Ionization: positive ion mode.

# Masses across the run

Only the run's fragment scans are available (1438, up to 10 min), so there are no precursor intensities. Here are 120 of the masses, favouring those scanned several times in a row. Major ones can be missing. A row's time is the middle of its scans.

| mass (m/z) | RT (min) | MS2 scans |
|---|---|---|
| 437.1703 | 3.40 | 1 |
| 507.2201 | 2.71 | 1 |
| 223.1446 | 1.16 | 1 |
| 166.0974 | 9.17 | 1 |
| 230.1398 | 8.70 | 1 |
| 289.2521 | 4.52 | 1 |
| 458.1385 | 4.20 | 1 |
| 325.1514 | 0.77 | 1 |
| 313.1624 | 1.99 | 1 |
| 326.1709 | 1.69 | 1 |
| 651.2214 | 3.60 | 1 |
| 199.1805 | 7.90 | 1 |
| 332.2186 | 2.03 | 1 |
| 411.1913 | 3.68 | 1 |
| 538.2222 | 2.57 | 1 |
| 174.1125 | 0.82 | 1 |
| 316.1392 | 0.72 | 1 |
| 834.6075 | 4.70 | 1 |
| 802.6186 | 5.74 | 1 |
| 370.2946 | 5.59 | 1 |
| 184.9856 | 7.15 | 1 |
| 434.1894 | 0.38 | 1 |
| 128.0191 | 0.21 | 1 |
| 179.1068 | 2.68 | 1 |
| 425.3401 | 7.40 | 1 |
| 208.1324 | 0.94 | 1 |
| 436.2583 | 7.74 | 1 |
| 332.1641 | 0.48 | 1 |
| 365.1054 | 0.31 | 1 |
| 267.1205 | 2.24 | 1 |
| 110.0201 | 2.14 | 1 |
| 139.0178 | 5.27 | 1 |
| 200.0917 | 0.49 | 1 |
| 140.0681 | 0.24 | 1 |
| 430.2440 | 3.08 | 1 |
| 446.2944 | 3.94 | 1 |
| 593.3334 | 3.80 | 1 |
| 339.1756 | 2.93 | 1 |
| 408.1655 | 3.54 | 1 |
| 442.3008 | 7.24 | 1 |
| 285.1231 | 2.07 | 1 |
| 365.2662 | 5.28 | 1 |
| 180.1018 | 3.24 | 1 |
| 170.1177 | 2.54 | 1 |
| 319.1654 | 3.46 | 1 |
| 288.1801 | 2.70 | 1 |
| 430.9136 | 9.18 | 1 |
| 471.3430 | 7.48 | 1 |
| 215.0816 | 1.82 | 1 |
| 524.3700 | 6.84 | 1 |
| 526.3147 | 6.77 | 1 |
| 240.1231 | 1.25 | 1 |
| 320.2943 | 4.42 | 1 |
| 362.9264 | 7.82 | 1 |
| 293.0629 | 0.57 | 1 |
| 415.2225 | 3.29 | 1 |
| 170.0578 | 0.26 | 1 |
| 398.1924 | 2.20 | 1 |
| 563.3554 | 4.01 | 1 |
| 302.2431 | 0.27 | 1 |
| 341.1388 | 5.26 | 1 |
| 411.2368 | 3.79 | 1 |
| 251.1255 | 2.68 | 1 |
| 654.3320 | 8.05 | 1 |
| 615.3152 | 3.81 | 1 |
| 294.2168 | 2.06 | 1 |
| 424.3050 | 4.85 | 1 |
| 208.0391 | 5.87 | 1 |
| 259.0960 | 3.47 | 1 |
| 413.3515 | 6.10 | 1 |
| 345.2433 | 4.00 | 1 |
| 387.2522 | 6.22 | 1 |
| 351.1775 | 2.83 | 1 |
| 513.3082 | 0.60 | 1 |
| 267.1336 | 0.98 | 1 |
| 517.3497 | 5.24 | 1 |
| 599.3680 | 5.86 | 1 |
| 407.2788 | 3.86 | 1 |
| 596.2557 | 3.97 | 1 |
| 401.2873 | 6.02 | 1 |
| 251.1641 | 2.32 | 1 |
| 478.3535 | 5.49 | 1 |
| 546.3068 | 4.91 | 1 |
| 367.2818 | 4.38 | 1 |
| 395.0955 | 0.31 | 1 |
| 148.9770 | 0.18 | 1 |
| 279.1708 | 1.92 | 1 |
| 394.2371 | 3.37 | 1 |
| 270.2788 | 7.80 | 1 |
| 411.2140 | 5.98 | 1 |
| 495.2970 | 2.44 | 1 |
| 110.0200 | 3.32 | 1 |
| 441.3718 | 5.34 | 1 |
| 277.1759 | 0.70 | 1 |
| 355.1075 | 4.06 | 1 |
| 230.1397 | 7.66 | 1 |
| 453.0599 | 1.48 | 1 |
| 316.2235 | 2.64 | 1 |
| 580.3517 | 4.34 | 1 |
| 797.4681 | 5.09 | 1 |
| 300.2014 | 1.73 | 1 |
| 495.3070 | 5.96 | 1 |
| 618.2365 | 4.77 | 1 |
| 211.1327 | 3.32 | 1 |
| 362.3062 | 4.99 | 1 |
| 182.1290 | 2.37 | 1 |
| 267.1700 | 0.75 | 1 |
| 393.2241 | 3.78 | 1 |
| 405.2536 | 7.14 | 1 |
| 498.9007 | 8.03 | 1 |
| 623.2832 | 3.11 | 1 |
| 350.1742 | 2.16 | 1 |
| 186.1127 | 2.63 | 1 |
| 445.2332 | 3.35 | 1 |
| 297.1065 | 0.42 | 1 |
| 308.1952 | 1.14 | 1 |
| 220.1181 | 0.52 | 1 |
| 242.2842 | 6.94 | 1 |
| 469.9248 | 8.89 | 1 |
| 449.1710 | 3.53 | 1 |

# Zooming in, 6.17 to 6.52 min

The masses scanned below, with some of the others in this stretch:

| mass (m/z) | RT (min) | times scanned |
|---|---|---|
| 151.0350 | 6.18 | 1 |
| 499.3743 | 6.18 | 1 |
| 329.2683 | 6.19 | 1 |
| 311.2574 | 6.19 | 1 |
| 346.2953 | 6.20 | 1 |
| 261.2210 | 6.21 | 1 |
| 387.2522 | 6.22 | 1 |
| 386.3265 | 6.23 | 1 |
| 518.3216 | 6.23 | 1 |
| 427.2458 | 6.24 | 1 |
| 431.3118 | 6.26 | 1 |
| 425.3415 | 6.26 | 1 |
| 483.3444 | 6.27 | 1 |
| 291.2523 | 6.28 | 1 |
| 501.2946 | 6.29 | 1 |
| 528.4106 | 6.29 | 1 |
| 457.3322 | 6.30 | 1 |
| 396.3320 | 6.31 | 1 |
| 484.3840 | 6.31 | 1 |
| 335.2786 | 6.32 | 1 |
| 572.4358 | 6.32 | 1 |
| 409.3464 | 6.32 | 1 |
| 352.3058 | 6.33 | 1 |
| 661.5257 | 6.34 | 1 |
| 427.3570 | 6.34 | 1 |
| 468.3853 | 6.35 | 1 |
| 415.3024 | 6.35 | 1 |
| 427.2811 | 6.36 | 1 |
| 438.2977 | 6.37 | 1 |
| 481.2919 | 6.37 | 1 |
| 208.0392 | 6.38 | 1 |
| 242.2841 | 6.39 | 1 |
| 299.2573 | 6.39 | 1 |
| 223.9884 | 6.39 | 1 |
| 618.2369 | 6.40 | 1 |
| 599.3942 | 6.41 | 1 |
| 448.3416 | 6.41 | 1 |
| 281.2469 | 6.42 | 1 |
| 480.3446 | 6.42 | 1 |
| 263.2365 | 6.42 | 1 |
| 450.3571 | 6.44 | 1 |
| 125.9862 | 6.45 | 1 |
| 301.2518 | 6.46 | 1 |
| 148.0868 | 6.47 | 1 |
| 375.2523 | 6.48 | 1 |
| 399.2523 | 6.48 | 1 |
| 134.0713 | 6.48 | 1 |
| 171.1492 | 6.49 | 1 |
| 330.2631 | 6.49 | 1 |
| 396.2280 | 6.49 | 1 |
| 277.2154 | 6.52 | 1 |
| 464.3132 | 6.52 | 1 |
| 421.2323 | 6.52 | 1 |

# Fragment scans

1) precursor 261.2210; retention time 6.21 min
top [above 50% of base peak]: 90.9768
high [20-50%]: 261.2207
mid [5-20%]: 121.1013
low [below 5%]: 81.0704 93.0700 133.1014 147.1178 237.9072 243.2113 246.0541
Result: The ion is C18H29O+. This ion alone may not settle the call. Some main peaks are unassigned, so the spectrum may be mixed.

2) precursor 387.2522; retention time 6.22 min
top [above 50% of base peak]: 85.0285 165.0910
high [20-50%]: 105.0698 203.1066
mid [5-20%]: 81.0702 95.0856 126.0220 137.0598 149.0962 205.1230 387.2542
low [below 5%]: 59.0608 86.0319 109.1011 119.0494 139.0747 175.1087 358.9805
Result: Ion formula probably C24H35O4+. Confidence 0.52.
Assigned peaks:
  81.0702 C6H9+
  85.0285 C4H5O2+
  95.0856 C7H11+
  105.0698 C8H9+
  109.1011 C8H13+
  119.0494 C8H7O+
  137.0598 C8H9O2+
  139.0747 C8H11O2+
  149.0962 C10H13O+
  165.0910 C10H13O2+
  203.1066 C13H15O2+
  205.1230 C13H17O2+
  387.2542 C24H35O4+ precursor
Candidates for C24H34O4 [M+H]+, with the chance of each:
  9'-Carboxy-alpha-tocotrienol, CC(=CCCC1(C)CCc2c(C)c(O)c(C)c(C)c2O1)CCC=C(C)C(=O)O: 0.27
  CC(C)=CCCC(C)=CCOC(=O)C1(C)CCc2c(C)c(O)c(C)c(C)c2O1: 0.05
  CC(=CCCC1(C)CCc2cc(O)cc(C)c2O1)CCC=C(C)CCC(=O)O: 0.04
  other: 0.64

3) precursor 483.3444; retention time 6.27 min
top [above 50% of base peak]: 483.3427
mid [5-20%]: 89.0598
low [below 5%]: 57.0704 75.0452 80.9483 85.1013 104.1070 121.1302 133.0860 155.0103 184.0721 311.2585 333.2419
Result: Small ions: 133.0860 C6H13O3+, 104.1070 C5H14NO+, 89.0598 C4H9O2+, 85.1013 C6H13+, 57.0704 C4H9+.

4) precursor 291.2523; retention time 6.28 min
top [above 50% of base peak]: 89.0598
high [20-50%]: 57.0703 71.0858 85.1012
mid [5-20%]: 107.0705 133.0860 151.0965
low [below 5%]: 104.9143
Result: [M+H]+ of C16H34O4; a weak lead is 2-[2-(2-decoxyethoxy)ethoxy]ethanol, CCCCCCCCCCOCCOCCOCCO or something close to it. Confidence 0.54.
Assigned peaks:
  57.0703 C4H9+
  71.0858 C5H11+
  85.1012 C6H13+
  107.0705 C4H11O3+
  151.0965 C6H15O4+

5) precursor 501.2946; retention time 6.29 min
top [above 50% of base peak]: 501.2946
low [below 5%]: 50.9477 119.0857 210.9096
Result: The ion is C24H47NaO7P+. This ion alone may not settle the call.

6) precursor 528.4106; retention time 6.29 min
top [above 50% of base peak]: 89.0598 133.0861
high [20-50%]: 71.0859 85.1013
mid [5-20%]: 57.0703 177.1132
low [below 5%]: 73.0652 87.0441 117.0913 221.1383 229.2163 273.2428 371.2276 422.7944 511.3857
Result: [M+NH4]+ of C26H54O9; probably CCCCCCCCCCOCCOCCOCCOCCOCCOCCOCCOCCO or a near isomer. Confidence 0.71. Class: Organooxygen compounds.
Assigned peaks:
  57.0703 C4H9+
  71.0859 C5H11+
  73.0652 C4H9O+
  85.1013 C6H13+
  89.0598 C4H9O2+
  133.0861 C6H13O3+
  177.1132 C8H17O4+
  229.2163 C14H29O2+

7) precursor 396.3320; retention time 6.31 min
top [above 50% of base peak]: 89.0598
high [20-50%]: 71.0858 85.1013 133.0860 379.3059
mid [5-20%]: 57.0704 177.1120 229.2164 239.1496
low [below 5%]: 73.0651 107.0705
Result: [M+NH4]+ of C20H42O6; a weak lead is 2-[2-[2-[2-(2-decoxyethoxy)ethoxy]ethoxy]ethoxy]ethanol, CCCCCCCCCCOCCOCCOCCOCCOCCO or something close to it. Confidence 0.53. Class: Organooxygen compounds.
Assigned peaks:
  57.0704 C4H9+
  71.0858 C5H11+
  73.0651 C4H9O+
  85.1013 C6H13+
  89.0598 C4H9O2+
  133.0860 C6H13O3+
  177.1120 C8H17O4+
  239.1496 C10H23O6+
  379.3059 C20H43O6+ (loss of NH3)

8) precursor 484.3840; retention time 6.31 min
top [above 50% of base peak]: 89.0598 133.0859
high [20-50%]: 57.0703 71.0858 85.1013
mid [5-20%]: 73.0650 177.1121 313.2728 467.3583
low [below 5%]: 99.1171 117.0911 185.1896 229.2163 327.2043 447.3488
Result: [M+NH4]+ of C24H50O8; a weak lead is CCCCCCCCCCOCCOCCOCCOCCOCCOCCOCCO or something close to it. Confidence 0.67.
Assigned peaks:
  57.0703 C4H9+
  71.0858 C5H11+
  73.0650 C4H9O+
  85.1013 C6H13+
  89.0598 C4H9O2+
  133.0859 C6H13O3+
  177.1121 C8H17O4+
  467.3583 C24H51O8+ (loss of NH3)

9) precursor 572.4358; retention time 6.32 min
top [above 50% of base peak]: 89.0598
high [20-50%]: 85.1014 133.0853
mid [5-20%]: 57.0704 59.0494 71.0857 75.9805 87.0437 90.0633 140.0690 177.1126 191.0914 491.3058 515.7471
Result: [M+NH4]+ of C28H58O10; a weak lead is CCCCCCCCCCOCCOCCOCCOCCOCCOCCOCCOCCOCCO or something close to it. Confidence 0.51.
Assigned peaks:
  57.0704 C4H9+
  59.0494 C3H7O+
  71.0857 C5H11+
  85.1014 C6H13+
  87.0437 C4H7O2+
  89.0598 C4H9O2+
  133.0853 C6H13O3+
  177.1126 C8H17O4+
  191.0914 C8H15O5+

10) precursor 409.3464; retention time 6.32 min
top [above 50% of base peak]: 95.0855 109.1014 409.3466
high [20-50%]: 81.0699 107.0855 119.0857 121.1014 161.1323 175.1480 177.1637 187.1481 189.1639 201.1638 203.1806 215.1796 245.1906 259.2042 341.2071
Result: The ion is C29H45O+. A better scan would help confirm this. Confidence 0.98.
Assigned peaks:
  81.0699 C6H9+
  95.0855 C7H11+
  107.0855 C8H11+
  109.1014 C8H13+
  119.0857 C9H11+
  121.1014 C9H13+
  161.1323 C12H17+
  175.1480 C13H19+
  177.1637 C13H21+
  187.1481 C14H19+
  189.1639 C14H21+
  201.1638 C15H21+
  215.1796 C16H23+
  245.1906 C17H25O+
  409.3466 C29H45O+ precursor

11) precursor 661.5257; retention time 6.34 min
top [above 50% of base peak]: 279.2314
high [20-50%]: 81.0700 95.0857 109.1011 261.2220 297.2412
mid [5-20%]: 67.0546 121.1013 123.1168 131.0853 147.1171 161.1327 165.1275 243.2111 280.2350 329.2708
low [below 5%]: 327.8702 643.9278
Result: Small ions: 165.1275 C11H17O+, 161.1327 C12H17+, 147.1171 C11H15+, 131.0853 C10H11+, 123.1168 C9H15+, 121.1013 C9H13+, 109.1011 C8H13+, 95.0857 C7H11+, 81.0700 C6H9+, 67.0546 C5H7+.

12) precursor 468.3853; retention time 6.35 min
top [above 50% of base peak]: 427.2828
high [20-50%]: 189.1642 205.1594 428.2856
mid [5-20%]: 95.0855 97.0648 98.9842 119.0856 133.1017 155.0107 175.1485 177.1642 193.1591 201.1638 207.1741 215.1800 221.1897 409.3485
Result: Small ions: 133.1017 C10H13+, 119.0856 C9H11+, 97.0648 C6H9O+, 95.0855 C7H11+.

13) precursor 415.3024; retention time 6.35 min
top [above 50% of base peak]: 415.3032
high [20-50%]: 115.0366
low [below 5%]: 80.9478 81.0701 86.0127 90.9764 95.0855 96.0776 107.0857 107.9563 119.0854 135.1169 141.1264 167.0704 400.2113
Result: Small ions: 135.1169 C10H15+, 107.0857 C8H11+, 95.0855 C7H11+, 81.0701 C6H9+.

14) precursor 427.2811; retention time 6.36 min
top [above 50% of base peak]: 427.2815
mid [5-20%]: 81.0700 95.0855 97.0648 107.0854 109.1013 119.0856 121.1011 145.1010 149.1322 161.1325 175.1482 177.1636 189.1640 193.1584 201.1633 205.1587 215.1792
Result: [M+Na]+ of C25H40O4; probably methyl (3alpha)-3-hydroxy-12-oxocholan-24-oate, COC(=O)CCC(C)C1CCC2C3CCC4CC(O)CCC4(C)C3CC(=O)C12C or a near isomer. This ion alone may not settle the call. Confidence 0.89.
Assigned peaks:
  81.0700 C6H9+
  95.0855 C7H11+
  97.0648 C6H9O+
  107.0854 C8H11+
  109.1013 C8H13+
  119.0856 C9H11+
  121.1011 C9H13+
  145.1010 C11H13+
  149.1322 C11H17+
  161.1325 C12H17+
  175.1482 C13H19+
  177.1636 C13H21+
  189.1640 C14H21+
  193.1584 C13H21O+
  201.1633 C15H21+
  205.1587 C14H21O+
  215.1792 C16H23+
  427.2815 C25H40NaO4+ precursor

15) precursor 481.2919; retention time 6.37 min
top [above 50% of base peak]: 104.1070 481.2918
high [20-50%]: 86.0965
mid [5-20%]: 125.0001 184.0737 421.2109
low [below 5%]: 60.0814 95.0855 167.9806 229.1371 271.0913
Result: Small ions: 104.1070 C5H14NO+, 86.0965 C5H12N+.

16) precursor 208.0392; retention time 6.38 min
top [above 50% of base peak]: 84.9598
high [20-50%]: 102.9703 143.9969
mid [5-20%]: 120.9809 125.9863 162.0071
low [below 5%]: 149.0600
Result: Probably not a sample metabolite as such: calcium adduct ion, CaC7H10N3O2+. Confidence 0.80.

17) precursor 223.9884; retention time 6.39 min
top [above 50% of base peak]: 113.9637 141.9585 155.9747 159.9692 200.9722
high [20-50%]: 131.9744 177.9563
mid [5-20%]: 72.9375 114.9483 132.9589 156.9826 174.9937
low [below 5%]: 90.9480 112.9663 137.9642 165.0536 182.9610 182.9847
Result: Likely inorganic or metal-containing ion. Confidence 0.80.

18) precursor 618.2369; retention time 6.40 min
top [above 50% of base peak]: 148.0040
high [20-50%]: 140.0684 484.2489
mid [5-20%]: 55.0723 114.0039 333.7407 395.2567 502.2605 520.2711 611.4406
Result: [M+Na]+ of C26H45NO10S2; a weak lead is 3-Sulfocholyltaurine, CC(CCC(=O)NCCS(=O)(=O)O)C1CCC2C3C(O)CC4CC(OS(=O)(=O)O)CCC4(C)C3CC(O)C12C or something close to it. Confidence 0.51.
Assigned peaks:
  140.0684 C5H11NNaO2+
  520.2711 C26H43NNaO6S+ (loss of H2O4S)
Candidates for C26H45NO10S2 [M+Na]+, with the chance of each:
  3-Sulfocholyltaurine, CC(CCC(=O)NCCS(=O)(=O)O)C1CCC2C3C(O)CC4CC(OS(=O)(=O)O)CCC4(C)C3CC(O)C12C: 0.13
  CC(CCC(=O)NCCS(=O)(=O)O)C1CCC2C3C(OS(=O)(=O)O)CC4CC(O)CCC4(C)C3CC(O)C12C: 0.09
  CC(CCC(=O)NCCS(=O)(=O)O)C1CCC2C3C(OS(=O)(=O)O)C(O)C4CC(O)CCC4(C)C3CCC12C: 0.07
  other: 0.71

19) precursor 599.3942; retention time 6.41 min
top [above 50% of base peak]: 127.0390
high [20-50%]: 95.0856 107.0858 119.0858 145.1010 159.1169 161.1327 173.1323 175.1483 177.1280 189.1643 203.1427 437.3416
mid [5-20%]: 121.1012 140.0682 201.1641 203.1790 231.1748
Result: Likely formula C36H54O7 ([M+H]+, ion C36H55O7+). Confidence 0.73.
Assigned peaks:
  95.0856 C7H11+
  107.0858 C8H11+
  119.0858 C9H11+
  121.1012 C9H13+
  127.0390 C6H7O3+
  145.1010 C11H13+
  159.1169 C12H15+
  161.1327 C12H17+
  173.1323 C13H17+
  175.1483 C13H19+
  177.1280 C12H17O+
  189.1643 C14H21+
  201.1641 C15H21+
  203.1427 C14H19O+
  203.1790 C15H23+
  231.1748 C16H23O+
  437.3416 C30H45O2+

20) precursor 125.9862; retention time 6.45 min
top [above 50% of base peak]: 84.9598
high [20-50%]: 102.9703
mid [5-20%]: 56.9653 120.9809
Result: Probably not a sample metabolite as such: calcium adduct ion, CaC3H4NO2+. Confidence 0.65.

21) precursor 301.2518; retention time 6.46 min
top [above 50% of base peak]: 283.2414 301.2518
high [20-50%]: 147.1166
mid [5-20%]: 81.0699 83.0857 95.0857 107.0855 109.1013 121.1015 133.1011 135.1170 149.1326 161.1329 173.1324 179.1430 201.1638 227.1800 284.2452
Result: The ion is C21H33O+. Confidence 1.00.
Assigned peaks:
  81.0699 C6H9+
  83.0857 C6H11+
  95.0857 C7H11+
  107.0855 C8H11+
  109.1013 C8H13+
  121.1015 C9H13+
  133.1011 C10H13+
  135.1170 C10H15+
  147.1166 C11H15+
  149.1326 C11H17+
  161.1329 C12H17+
  173.1324 C13H17+
  179.1430 C12H19O+
  201.1638 C15H21+
  227.1800 C17H23+ (loss of C4H10O)
  283.2414 C21H31+ (loss of H2O)
  301.2518 C21H33O+ precursor

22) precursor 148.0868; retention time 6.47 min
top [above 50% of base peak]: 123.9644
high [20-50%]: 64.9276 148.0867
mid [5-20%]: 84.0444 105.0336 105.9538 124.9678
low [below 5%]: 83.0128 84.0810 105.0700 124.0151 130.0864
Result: Ion formula probably C8H10N3+. A better scan would help confirm this. Some main peaks are unassigned, so the spectrum may be mixed.

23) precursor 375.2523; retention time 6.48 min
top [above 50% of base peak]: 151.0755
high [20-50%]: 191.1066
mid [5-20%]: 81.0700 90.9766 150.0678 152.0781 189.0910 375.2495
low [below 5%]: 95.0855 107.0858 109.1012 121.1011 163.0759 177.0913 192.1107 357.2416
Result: The ion is C23H35O4+. Confidence 0.95.
Assigned peaks:
  81.0700 C6H9+
  95.0855 C7H11+
  109.1012 C8H13+
  151.0755 C9H11O2+
  163.0759 C10H11O2+
  189.0910 C12H13O2+
  191.1066 C12H15O2+
  375.2495 C23H35O4+ precursor

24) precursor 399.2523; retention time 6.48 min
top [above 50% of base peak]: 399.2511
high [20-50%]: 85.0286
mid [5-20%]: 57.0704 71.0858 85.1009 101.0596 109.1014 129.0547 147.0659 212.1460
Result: Ion formula probably C25H35O4+. Confidence 0.62.
Assigned peaks:
  57.0704 C4H9+
  71.0858 C5H11+
  85.0286 C4H5O2+
  85.1009 C6H13+
  101.0596 C5H9O2+
  109.1014 C8H13+
  129.0547 C6H9O3+
  147.0659 C6H11O4+
  399.2511 C25H35O4+ precursor

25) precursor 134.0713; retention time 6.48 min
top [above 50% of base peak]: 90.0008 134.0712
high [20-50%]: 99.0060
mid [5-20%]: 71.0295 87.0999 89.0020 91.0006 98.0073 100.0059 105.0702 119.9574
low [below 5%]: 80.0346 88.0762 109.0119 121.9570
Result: The ion is C7H8N3+. A better scan would help confirm this. Some main peaks are unassigned, so the spectrum may be mixed.

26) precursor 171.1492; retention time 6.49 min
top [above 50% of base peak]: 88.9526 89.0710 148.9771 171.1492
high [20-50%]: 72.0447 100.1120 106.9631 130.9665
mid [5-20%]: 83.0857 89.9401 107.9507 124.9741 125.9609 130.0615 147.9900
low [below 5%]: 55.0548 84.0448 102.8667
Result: Likely formula C9H18N2O ([M+H]+, ion C9H19N2O+).

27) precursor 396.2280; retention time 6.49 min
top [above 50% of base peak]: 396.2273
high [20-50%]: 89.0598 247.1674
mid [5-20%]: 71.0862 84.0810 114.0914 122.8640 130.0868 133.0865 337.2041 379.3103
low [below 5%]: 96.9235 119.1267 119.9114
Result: Small ions: 133.0865 C6H13O3+, 130.0868 C6H12NO2+, 114.0914 C6H12NO+, 89.0598 C4H9O2+, 84.0810 C5H10N+, 71.0862 C5H11+.

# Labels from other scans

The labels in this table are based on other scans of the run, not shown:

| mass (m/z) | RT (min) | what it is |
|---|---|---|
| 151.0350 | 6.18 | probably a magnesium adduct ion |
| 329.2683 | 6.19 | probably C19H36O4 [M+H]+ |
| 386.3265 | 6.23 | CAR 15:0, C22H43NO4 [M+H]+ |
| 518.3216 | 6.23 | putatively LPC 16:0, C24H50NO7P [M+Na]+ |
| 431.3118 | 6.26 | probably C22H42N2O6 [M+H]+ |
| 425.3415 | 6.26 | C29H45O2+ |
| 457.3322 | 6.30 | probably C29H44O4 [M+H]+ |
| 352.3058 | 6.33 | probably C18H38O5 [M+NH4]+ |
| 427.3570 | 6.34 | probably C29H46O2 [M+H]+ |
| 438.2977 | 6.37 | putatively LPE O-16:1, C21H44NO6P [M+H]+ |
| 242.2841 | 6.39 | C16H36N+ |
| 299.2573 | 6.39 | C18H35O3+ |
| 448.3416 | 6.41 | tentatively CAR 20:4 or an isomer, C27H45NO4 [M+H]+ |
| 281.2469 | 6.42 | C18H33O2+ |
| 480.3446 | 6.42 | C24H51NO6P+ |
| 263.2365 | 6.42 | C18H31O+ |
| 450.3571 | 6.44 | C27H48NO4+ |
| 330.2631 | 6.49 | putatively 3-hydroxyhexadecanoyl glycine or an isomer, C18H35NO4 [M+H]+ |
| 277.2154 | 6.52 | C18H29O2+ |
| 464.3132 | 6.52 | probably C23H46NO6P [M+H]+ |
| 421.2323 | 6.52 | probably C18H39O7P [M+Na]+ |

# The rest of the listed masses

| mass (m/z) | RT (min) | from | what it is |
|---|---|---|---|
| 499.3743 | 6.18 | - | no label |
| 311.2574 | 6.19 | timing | probably [M+H-H2O]+ of the molecule that gives 329.2683 (C19H36O4) |
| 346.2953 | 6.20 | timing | probably [M+NH4]+ of the molecule that gives 329.2683 (C19H36O4) |
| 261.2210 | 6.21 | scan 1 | probably C18H29O+ (the spectrum may be mixed) |
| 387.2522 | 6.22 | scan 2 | tentatively C24H35O4+ |
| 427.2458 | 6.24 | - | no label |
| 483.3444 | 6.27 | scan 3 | no label |
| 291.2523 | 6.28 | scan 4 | tentatively 2-[2-(2-decoxyethoxy)ethoxy]ethanol or an isomer, C16H34O4 [M+H]+, usually a lab contaminant |
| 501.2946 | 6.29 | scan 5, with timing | probably C24H47NaO7P+, though it may just be [M+2Na-H]+ of the molecule that gives 457.3322 (C29H44O4) |
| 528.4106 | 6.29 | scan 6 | likely CCCCCCCCCCOCCOCCOCCOCCOCCOCCOCCOCCO or an isomer, C26H54O9 [M+NH4]+, usually a lab contaminant |
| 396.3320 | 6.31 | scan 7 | tentatively 2-[2-[2-[2-(2-decoxyethoxy)ethoxy]ethoxy]ethoxy]ethanol or an isomer, C20H42O6 [M+NH4]+, usually a lab contaminant |
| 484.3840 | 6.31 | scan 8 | tentatively CCCCCCCCCCOCCOCCOCCOCCOCCOCCOCCO or an isomer, C24H50O8 [M+NH4]+, usually a lab contaminant |
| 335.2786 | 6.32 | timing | probably [M+H]+ of the molecule that gives 352.3058 (C18H38O5) |
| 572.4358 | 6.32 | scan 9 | tentatively CCCCCCCCCCOCCOCCOCCOCCOCCOCCOCCOCCOCCO or an isomer, C28H58O10 [M+NH4]+, usually a lab contaminant |
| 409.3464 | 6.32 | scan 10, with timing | probably [M+H-H2O]+ of the molecule that gives 427.3570 (C29H46O2) |
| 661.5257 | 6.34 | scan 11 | no label |
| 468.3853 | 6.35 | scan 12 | no label |
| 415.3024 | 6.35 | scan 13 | no label |
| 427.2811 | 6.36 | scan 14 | likely methyl (3alpha)-3-hydroxy-12-oxocholan-24-oate or an isomer, C25H40O4 [M+Na]+ |
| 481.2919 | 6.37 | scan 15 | no label |
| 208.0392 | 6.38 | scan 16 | probably a calcium adduct ion |
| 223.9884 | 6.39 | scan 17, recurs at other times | probably an inorganic or metal-containing ion (perhaps background, or a peak's tail) |
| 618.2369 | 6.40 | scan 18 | tentatively 3-Sulfocholyltaurine or an isomer, C26H45NO10S2 [M+Na]+ |
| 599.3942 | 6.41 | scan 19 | probably C36H54O7 [M+H]+ |
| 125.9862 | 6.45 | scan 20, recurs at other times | probably a calcium adduct ion (perhaps background, or a peak's tail) |
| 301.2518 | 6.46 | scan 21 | C21H33O+ |
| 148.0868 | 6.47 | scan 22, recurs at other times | tentatively C8H10N3+ (the spectrum may be mixed) (perhaps background, or a peak's tail) |
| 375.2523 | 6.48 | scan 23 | C23H35O4+ |
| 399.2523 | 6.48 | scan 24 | tentatively C25H35O4+ |
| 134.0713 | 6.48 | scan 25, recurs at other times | probably C7H8N3+ (the spectrum may be mixed) (perhaps background, or a peak's tail) |
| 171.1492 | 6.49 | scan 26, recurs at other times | probably C9H18N2O [M+H]+ (perhaps background, or a peak's tail) |
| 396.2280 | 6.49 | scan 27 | no label |

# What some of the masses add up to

- At 6.19 min, 3 masses probably come from one molecule, C19H36O4: 329.2683 [M+H]+, 346.2953 [M+NH4]+ and 311.2574 [M+H-H2O]+.
- At 6.33 min, 2 masses probably come from one molecule, C18H38O5: 352.3058 [M+NH4]+ and 335.2786 [M+H]+.
- At 6.34 min, 2 masses probably come from one molecule, C29H46O2: 427.3570 [M+H]+ and 409.3464 [M+H-H2O]+.